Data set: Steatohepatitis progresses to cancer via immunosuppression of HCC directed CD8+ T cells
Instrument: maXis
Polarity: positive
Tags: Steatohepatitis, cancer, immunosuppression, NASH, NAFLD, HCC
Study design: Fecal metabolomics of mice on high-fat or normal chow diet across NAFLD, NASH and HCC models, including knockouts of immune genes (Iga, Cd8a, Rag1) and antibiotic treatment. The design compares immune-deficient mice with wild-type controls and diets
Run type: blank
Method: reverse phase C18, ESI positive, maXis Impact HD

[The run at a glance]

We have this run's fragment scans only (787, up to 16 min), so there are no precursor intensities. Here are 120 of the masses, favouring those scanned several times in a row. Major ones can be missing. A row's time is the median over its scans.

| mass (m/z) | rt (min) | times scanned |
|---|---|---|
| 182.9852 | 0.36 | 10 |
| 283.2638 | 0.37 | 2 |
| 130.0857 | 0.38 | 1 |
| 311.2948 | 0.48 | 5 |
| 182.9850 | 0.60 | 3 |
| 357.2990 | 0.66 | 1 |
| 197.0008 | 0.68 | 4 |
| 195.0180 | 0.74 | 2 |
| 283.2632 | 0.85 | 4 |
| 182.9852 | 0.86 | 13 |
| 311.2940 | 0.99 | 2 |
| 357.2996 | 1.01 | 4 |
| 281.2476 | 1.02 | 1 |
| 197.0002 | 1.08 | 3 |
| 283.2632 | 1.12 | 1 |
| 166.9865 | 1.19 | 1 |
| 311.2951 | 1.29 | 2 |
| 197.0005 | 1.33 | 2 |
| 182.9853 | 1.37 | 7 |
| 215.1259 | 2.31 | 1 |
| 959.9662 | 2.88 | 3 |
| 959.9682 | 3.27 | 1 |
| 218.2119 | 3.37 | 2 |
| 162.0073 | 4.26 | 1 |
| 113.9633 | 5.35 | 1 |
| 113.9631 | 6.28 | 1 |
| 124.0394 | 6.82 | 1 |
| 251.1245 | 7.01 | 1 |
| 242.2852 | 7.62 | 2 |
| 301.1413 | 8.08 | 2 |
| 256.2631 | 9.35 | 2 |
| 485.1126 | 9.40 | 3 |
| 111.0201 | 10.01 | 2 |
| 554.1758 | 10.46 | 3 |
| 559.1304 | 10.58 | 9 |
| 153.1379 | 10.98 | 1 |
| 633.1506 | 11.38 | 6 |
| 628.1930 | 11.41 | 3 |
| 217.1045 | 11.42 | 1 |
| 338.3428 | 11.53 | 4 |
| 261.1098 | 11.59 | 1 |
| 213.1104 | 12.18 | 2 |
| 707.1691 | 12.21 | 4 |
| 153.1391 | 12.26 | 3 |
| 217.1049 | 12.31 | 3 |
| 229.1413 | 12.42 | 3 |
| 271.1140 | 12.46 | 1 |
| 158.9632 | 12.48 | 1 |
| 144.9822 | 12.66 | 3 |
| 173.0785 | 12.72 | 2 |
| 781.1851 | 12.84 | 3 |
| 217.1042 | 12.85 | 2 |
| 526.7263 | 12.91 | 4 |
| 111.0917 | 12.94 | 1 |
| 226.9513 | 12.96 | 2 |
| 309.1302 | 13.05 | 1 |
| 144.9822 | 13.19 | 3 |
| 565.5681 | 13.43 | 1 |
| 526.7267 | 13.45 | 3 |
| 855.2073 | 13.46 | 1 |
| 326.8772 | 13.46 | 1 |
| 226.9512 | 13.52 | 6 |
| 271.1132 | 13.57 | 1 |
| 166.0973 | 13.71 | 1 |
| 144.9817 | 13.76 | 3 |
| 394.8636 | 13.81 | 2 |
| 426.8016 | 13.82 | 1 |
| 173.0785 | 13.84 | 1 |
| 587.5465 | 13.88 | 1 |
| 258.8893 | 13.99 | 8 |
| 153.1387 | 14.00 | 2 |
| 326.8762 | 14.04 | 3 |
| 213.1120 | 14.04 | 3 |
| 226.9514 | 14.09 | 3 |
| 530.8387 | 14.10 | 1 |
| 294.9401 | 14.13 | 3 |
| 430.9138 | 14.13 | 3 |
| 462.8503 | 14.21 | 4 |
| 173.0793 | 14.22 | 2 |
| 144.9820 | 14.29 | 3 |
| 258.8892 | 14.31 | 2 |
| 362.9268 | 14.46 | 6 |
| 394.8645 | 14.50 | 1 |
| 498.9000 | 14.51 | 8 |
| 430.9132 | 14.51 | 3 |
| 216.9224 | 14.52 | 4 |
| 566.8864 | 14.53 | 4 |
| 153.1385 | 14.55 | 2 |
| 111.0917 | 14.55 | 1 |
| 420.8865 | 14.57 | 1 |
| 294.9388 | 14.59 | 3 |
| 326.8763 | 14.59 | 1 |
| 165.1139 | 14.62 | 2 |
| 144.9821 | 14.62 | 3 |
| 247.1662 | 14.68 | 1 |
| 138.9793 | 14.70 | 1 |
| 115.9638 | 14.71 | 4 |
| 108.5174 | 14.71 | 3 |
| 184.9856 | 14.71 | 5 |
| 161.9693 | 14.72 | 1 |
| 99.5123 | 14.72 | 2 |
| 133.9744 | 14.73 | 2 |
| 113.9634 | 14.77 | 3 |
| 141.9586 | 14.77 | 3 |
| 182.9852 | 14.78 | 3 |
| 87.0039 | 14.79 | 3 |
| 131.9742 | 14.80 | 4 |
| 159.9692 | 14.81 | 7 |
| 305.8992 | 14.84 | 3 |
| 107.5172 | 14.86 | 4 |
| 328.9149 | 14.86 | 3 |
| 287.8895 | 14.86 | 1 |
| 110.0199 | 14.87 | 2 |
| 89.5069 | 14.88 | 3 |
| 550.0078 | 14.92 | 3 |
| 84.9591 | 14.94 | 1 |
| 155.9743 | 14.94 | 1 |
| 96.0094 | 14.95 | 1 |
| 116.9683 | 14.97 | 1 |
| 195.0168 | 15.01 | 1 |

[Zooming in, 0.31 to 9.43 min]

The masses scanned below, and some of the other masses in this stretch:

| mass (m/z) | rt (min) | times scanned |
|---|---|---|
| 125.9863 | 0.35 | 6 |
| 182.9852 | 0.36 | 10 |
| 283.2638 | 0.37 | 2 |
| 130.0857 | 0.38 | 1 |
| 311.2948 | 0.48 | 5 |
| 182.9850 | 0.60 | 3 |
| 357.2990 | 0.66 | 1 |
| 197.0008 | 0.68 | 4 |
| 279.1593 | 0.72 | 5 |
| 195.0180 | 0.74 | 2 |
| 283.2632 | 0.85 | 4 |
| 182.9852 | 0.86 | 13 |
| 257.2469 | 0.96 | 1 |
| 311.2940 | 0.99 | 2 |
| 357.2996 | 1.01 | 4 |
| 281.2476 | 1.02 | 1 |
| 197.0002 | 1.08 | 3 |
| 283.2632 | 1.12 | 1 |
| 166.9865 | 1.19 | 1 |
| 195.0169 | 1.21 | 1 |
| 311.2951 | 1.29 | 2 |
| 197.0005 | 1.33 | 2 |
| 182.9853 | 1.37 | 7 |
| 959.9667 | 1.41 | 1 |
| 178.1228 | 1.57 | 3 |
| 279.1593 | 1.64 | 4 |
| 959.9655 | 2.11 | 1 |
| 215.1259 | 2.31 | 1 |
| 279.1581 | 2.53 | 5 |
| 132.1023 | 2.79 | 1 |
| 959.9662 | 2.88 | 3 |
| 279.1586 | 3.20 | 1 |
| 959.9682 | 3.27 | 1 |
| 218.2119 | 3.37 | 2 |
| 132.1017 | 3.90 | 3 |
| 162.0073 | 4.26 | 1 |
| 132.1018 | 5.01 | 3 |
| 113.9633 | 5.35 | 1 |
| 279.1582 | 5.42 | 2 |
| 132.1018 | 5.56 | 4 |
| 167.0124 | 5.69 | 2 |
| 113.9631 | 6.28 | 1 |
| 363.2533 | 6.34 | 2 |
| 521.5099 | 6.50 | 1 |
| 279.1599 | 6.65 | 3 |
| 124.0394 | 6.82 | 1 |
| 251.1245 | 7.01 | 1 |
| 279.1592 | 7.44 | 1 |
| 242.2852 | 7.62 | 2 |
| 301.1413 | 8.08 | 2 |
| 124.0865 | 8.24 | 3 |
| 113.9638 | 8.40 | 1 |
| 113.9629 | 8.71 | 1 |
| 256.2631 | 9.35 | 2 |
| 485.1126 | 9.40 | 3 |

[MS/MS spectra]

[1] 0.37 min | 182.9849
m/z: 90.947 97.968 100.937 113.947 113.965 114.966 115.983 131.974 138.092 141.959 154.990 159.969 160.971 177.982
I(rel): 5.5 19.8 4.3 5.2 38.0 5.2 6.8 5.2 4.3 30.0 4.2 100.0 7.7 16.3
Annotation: Likely inorganic or metal-containing ion.

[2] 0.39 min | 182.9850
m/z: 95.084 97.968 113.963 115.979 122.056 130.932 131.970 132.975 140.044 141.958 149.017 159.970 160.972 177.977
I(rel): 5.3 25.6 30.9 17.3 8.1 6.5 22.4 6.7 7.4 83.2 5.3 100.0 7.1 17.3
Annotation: Likely inorganic or metal-containing ion.

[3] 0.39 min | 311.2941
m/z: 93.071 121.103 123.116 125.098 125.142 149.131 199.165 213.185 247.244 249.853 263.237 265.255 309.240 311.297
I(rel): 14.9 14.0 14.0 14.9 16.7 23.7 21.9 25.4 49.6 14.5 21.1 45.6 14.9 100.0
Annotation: Likely formula C20H38O2 ([M+H]+, ion C20H39O2+).

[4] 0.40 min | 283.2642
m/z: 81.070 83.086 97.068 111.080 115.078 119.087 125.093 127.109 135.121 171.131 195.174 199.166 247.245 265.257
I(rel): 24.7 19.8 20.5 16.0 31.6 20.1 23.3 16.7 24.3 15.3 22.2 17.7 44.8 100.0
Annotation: Losses from the precursor: 2 H2O to 247.245.

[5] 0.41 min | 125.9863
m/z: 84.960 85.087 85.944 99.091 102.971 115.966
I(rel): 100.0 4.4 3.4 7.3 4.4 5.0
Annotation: Ion formula probably C3H6Cl2N+. A better scan would help confirm this.
Peak assignments: 84.960: CH3Cl2+

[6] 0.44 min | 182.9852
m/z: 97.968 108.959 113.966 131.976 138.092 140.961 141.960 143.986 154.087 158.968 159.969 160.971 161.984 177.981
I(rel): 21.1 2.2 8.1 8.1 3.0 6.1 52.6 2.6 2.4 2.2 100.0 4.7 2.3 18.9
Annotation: Likely inorganic or metal-containing ion.

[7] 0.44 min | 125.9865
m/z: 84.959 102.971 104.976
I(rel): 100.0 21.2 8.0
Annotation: Ion formula probably C3H6Cl2N+. A better scan would help confirm this.
Peak assignments: 84.959: CH3Cl2+

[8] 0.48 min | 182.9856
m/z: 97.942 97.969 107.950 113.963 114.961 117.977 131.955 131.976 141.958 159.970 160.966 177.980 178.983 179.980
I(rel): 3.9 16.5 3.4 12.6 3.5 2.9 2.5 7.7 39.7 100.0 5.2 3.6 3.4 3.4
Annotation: Likely inorganic or metal-containing ion.

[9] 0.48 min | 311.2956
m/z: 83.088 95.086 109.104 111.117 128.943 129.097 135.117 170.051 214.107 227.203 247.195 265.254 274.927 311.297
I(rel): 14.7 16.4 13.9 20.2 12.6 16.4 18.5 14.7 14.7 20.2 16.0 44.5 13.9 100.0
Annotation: Tentatively the lipid FA 18:1 ethyl ester (C20H38O2, [M+H]+).

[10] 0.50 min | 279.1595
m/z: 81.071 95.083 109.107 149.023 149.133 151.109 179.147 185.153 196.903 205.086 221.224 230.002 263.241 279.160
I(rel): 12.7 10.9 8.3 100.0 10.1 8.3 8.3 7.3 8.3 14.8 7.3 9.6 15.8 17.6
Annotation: Tentatively Dibutyl phthalate, CCCCOC(=O)c1ccccc1C(=O)OCCCC or a related isomer (C16H22O4, [M+H]+). Class: Benzene and substituted derivatives.
Peak assignments: 81.071: C6H9+; 149.023: C8H5O3+; 149.133: C11H17+; 205.086: C12H13O3+; 279.160: precursor
Chance of each structure for C16H22O4 [M+H]+: Dibutyl phthalate, CCCCOC(=O)c1ccccc1C(=O)OCCCC: 32%; Butyl isobutyl phthalate, CCCCOC(=O)c1ccccc1C(=O)OCC(C)C: 9%; something else: 59%

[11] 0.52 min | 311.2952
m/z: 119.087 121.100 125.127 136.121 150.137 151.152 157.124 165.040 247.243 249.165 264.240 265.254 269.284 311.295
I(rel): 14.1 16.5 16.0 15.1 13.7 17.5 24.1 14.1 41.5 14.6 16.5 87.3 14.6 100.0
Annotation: Tentatively the lipid FA 18:1 ethyl ester (C20H38O2, [M+H]+).

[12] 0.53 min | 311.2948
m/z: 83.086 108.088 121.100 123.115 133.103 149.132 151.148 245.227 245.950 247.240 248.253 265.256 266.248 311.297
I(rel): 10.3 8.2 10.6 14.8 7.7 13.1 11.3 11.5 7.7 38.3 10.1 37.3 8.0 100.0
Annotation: Likely formula C20H38O2 ([M+H]+, ion C20H39O2+).

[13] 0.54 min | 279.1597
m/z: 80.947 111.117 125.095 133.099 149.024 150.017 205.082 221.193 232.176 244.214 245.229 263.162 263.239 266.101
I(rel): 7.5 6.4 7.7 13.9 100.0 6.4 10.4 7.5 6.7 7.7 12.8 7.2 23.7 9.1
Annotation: Tentatively Dibutyl phthalate, CCCCOC(=O)c1ccccc1C(=O)OCCCC or a related isomer (C16H22O4, [M+H]+). Class: Benzene and substituted derivatives.
Peak assignments: 111.117: C8H15+; 125.095: C8H13O+; 149.024: C8H5O3+
Chance of each structure for C16H22O4 [M+H]+: Dibutyl phthalate, CCCCOC(=O)c1ccccc1C(=O)OCCCC: 24%; Butyl isobutyl phthalate, CCCCOC(=O)c1ccccc1C(=O)OCC(C)C: 7%; something else: 69%

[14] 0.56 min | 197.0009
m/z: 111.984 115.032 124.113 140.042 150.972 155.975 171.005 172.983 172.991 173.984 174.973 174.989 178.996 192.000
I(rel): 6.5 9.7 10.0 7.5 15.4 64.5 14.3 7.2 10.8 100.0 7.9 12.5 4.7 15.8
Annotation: Likely inorganic or metal-containing ion.

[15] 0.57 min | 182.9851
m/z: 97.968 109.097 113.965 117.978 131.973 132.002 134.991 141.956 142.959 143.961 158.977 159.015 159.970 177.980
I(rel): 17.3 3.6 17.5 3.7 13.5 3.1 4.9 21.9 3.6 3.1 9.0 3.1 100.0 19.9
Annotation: Likely inorganic or metal-containing ion.

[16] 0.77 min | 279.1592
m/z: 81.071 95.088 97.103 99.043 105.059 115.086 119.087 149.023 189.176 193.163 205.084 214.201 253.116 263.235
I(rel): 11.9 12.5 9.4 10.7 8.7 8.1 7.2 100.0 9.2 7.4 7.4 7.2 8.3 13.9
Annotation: Tentatively Dibutyl phthalate, CCCCOC(=O)c1ccccc1C(=O)OCCCC or a related isomer (C16H22O4, [M+H]+). Class: Benzene and substituted derivatives.
Peak assignments: 81.071: C6H9+; 99.043: C5H7O2+; 119.087: C9H11+; 149.023: C8H5O3+
Chance of each structure for C16H22O4 [M+H]+: Dibutyl phthalate, CCCCOC(=O)c1ccccc1C(=O)OCCCC: 9%; 2-O-butan-2-yl 1-O-butyl benzene-1,2-dicarboxylate, CCCCOC(=O)c1ccccc1C(=O)OC(C)CC: 5%; something else: 86%

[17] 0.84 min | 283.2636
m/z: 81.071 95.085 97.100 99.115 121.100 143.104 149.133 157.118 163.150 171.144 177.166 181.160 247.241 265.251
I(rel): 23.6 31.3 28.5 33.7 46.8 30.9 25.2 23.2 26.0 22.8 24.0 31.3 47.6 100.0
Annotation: Composition C18H35O2+; not identified further. Class: Fatty Acyls.
Peak assignments: 81.071: C6H9+; 95.085: C7H11+; 97.100: C7H13+; 121.100: C9H13+; 149.133: C11H17+; 181.160: C12H21O+; 247.241: C18H31+; 265.251: C18H33O+

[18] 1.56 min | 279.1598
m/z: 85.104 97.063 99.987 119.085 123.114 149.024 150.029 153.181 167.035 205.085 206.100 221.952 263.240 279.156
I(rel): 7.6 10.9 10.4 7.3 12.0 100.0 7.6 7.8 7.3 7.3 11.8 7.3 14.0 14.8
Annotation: Likely formula C16H22O4 ([M+H]+, ion C16H23O4+). Class: Benzene and substituted derivatives.
Peak assignments: 97.063: C6H9O+; 119.085: C9H11+; 149.024: C8H5O3+; 167.035: C8H7O4+; 205.085: C12H13O3+; 279.156: precursor
Chance of each structure for C16H22O4 [M+H]+: Dibutyl phthalate, CCCCOC(=O)c1ccccc1C(=O)OCCCC: 16%; 2-O-butan-2-yl 1-O-butyl benzene-1,2-dicarboxylate, CCCCOC(=O)c1ccccc1C(=O)OC(C)CC: 6%; Diisobutyl phthalate, CC(C)COC(=O)c1ccccc1C(=O)OCC(C)C: 3%; Dibutyl terephthalate, CCCCOC(=O)c1ccc(C(=O)OCCCC)cc1: 3%; something else: 72%

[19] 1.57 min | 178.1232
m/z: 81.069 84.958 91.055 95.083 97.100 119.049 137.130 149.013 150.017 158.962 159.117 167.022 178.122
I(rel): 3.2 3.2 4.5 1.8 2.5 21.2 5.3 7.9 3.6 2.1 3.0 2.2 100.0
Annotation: Composition C11H16NO+; not identified further.
Peak assignments: 81.069: C6H9+; 91.055: C7H7+; 97.100: C7H13+; 119.049: C8H7O+; 178.122: precursor
Chance of each structure for C11H16NO [M]+: trimethyl(phenacyl)azanium, C[N+](C)(C)CC(=O)c1ccccc1: 16%; trimethyl-(4-methylbenzoyl)azanium, Cc1ccc(C(=O)[N+](C)(C)C)cc1: 10%; (2-formylphenyl)methyl-trimethylazanium, C[N+](C)(C)Cc1ccccc1C=O: 9%; [(E)-2-(4-hydroxyphenyl)ethenyl]-trimethylazanium, C[N+](C)(C)C=Cc1ccc(O)cc1: 4%; something else: 61%

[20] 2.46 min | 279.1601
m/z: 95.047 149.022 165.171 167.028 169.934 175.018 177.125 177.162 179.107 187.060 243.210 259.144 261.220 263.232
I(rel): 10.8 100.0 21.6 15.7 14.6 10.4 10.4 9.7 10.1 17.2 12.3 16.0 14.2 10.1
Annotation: Ion formula probably C16H23O4+. Much of the strong signal is not assigned to this ion.

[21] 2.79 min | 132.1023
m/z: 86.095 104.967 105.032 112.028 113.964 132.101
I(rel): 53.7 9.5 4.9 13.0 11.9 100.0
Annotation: Likely formula C6H13NO2 ([M+H]+, ion C6H14NO2+). Class: Carboxylic acids and derivatives.
Peak assignments: 86.095: C5H12N+; 132.101: precursor
Chance of each structure for C6H13NO2 [M+H]+: Isoleucine, CCC(C)C(N)C(=O)O: 26%; Leucine, CC(C)CC(N)C(=O)O: 5%; something else: 69%

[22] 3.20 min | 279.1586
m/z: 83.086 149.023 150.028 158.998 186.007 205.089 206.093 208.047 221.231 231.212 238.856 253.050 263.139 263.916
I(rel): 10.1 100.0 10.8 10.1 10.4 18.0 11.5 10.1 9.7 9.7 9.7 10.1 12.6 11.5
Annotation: Tentatively Dibutyl phthalate, CCCCOC(=O)c1ccccc1C(=O)OCCCC or a related isomer (C16H22O4, [M+H]+). Class: Benzene and substituted derivatives.
Peak assignments: 83.086: C6H11+; 149.023: C8H5O3+
Chance of each structure for C16H22O4 [M+H]+: Dibutyl phthalate, CCCCOC(=O)c1ccccc1C(=O)OCCCC: 32%; Butyl isobutyl phthalate, CCCCOC(=O)c1ccccc1C(=O)OCC(C)C: 9%; something else: 59%

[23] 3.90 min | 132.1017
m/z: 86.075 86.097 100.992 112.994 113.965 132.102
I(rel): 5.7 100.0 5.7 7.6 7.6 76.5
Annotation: Likely formula C6H13NO2 ([M+H]+, ion C6H14NO2+). Class: Carboxylic acids and derivatives.
Peak assignments: 86.097: C5H12N+; 132.102: precursor
Chance of each structure for C6H13NO2 [M+H]+: Isoleucine, CCC(C)C(N)C(=O)O: 26%; Leucine, CC(C)CC(N)C(=O)O: 5%; something else: 69%

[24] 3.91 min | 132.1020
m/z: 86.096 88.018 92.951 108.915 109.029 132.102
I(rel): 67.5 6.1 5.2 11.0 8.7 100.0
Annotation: Likely formula C6H13NO2 ([M+H]+, ion C6H14NO2+). Class: Carboxylic acids and derivatives.
Peak assignments: 86.096: C5H12N+; 132.102: precursor
Chance of each structure for C6H13NO2 [M+H]+: Isoleucine, CCC(C)C(N)C(=O)O: 26%; Leucine, CC(C)CC(N)C(=O)O: 5%; something else: 69%

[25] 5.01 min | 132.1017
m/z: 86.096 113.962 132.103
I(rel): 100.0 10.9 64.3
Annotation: Likely formula C6H13NO2 ([M+H]+, ion C6H14NO2+). Class: Carboxylic acids and derivatives.
Peak assignments: 86.096: C5H12N+; 132.103: precursor
Chance of each structure for C6H13NO2 [M+H]+: Leucine, CC(C)CC(N)C(=O)O: 23%; Isoleucine, CCC(C)C(N)C(=O)O: 10%; something else: 67%

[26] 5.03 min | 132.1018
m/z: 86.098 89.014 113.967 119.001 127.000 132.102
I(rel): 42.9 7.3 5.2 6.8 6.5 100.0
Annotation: Likely formula C6H13NO2 ([M+H]+, ion C6H14NO2+). Class: Carboxylic acids and derivatives.
Peak assignments: 86.098: C5H12N+; 132.102: precursor
Chance of each structure for C6H13NO2 [M+H]+: Isoleucine, CCC(C)C(N)C(=O)O: 26%; Leucine, CC(C)CC(N)C(=O)O: 5%; something else: 69%

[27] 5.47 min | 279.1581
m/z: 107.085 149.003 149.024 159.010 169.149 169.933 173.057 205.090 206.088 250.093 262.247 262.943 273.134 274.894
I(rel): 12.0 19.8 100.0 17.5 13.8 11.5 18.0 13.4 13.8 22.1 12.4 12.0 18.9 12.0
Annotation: Ion formula probably C16H23O4+. Much of the strong signal is not assigned to this ion.

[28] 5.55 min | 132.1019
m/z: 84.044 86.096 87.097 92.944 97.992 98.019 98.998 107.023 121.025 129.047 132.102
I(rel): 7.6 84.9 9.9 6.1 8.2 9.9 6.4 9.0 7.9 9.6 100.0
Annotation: Likely formula C6H13NO2 ([M+H]+, ion C6H14NO2+). Class: Carboxylic acids and derivatives.
Peak assignments: 84.044: C4H6NO+; 86.096: C5H12N+; 132.102: precursor
Chance of each structure for C6H13NO2 [M+H]+: Leucine, CC(C)CC(N)C(=O)O: 26%; Isoleucine, CCC(C)C(N)C(=O)O: 5%; something else: 69%

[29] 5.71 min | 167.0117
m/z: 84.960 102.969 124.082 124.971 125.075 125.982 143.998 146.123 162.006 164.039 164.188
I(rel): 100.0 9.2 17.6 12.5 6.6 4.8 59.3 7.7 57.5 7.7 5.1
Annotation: Likely calcium adduct ion: CaC5H7N2O2+.

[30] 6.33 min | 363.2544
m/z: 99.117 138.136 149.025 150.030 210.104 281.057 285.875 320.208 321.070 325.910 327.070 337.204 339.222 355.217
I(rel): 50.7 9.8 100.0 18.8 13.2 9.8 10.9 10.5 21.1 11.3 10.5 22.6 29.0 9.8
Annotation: Ion formula probably C22H35O4+. Much of the strong signal is not assigned to this ion.

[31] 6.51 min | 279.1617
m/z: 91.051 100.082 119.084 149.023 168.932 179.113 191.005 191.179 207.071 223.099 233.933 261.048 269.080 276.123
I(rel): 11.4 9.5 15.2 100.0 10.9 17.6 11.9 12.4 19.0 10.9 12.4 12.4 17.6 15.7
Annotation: Ion formula probably C16H23O4+. A better scan would help confirm this. Much of the strong signal is not assigned to this ion.

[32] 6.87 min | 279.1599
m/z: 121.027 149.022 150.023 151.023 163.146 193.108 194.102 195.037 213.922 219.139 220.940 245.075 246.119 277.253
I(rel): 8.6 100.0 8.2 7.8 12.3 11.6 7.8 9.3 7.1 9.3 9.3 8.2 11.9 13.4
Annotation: Composition C16H23O4+; not identified further. Class: Benzene and substituted derivatives.
Peak assignments: 121.027: C7H5O2+; 149.022: C8H5O3+; 219.139: C14H19O2+

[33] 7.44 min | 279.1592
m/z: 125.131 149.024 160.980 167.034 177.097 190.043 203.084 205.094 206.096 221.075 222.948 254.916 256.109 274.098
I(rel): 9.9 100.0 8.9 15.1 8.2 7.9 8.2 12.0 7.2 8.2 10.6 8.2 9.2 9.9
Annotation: Likely formula C16H22O4 ([M+H]+, ion C16H23O4+). Class: Benzene and substituted derivatives.
Peak assignments: 125.131: C9H17+; 149.024: C8H5O3+; 167.034: C8H7O4+
Chance of each structure for C16H22O4 [M+H]+: Dibutyl phthalate, CCCCOC(=O)c1ccccc1C(=O)OCCCC: 11%; Diisobutyl phthalate, CC(C)COC(=O)c1ccccc1C(=O)OCC(C)C: 7%; Octyl hydrogen phthalate, CCCCCCCCOC(=O)c1ccccc1C(=O)O: 3%; something else: 79%

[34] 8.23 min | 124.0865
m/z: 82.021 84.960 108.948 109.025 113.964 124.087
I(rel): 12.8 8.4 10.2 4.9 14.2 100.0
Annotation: Composition C6H10N3+; not identified further. A better scan would help confirm this.

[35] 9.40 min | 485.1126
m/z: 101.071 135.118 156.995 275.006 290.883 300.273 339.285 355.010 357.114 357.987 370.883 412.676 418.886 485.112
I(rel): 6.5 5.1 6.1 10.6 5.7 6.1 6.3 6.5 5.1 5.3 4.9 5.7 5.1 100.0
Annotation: No annotation.

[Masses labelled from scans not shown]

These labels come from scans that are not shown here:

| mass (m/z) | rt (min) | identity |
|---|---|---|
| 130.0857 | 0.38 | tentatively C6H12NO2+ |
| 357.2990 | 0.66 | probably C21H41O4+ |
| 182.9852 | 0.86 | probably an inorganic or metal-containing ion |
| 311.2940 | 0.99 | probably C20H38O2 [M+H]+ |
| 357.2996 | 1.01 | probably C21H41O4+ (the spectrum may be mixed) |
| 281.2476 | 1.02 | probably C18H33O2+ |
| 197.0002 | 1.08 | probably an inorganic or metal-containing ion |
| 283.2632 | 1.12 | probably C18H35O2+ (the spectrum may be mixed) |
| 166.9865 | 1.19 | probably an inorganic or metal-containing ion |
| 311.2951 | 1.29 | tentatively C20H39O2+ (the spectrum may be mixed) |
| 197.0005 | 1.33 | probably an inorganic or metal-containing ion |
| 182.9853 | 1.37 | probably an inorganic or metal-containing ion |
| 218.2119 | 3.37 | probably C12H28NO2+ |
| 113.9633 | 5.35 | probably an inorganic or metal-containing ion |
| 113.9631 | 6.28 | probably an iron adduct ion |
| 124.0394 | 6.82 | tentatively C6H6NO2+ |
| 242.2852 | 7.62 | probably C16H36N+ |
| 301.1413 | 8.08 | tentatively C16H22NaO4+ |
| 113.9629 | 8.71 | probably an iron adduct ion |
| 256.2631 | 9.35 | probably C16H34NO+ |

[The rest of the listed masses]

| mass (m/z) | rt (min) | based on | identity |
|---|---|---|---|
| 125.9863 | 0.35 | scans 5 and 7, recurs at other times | tentatively C3H6Cl2N+ (perhaps background, or a peak's tail) |
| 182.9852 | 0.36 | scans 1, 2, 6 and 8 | probably an inorganic or metal-containing ion |
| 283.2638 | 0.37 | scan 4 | not assigned |
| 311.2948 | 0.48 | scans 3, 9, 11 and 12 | tentatively FA 18:1 ethyl ester, C20H38O2 [M+H]+ |
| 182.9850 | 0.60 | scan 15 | probably an inorganic or metal-containing ion |
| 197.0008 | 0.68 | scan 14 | probably an inorganic or metal-containing ion |
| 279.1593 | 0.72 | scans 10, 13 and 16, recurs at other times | tentatively Dibutyl phthalate or an isomer, C16H22O4 [M+H]+, usually a lab contaminant (perhaps background, or a peak's tail) |
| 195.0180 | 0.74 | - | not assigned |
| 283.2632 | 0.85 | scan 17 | C18H35O2+ |
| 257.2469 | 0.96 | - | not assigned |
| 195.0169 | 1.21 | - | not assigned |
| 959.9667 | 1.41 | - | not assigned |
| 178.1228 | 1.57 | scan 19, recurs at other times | C11H16NO+ (perhaps background, or a peak's tail) |
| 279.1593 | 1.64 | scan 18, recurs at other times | probably C16H22O4 [M+H]+ (perhaps background, or a peak's tail) |
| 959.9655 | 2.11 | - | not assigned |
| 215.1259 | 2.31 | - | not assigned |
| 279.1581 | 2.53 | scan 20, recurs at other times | tentatively C16H23O4+ (the spectrum may be mixed) (perhaps background, or a peak's tail) |
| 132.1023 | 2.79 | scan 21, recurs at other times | probably C6H13NO2 [M+H]+ (perhaps background, or a peak's tail) |
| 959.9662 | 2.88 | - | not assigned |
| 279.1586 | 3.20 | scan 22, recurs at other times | tentatively Dibutyl phthalate or an isomer, C16H22O4 [M+H]+, usually a lab contaminant (perhaps background, or a peak's tail) |
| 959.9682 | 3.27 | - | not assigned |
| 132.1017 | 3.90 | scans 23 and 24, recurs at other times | probably C6H13NO2 [M+H]+ (perhaps background, or a peak's tail) |
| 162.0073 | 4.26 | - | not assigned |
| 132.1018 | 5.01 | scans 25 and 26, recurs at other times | probably C6H13NO2 [M+H]+ (perhaps background, or a peak's tail) |
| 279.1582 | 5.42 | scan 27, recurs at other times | tentatively C16H23O4+ (the spectrum may be mixed) (perhaps background, or a peak's tail) |
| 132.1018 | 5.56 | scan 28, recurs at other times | probably C6H13NO2 [M+H]+ (perhaps background, or a peak's tail) |
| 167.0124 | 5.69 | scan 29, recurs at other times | probably a calcium adduct ion (perhaps background, or a peak's tail) |
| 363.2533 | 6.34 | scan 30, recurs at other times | tentatively C22H35O4+ (the spectrum may be mixed) (perhaps background, or a peak's tail) |
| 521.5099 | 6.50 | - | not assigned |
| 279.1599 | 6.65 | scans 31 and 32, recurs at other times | tentatively C16H23O4+ (the spectrum may be mixed) (perhaps background, or a peak's tail) |
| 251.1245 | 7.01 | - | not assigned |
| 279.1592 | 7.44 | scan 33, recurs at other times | probably C16H22O4 [M+H]+ (perhaps background, or a peak's tail) |
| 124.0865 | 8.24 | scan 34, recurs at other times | probably C6H10N3+ (perhaps background, or a peak's tail) |
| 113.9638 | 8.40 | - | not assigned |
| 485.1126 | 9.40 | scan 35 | not assigned |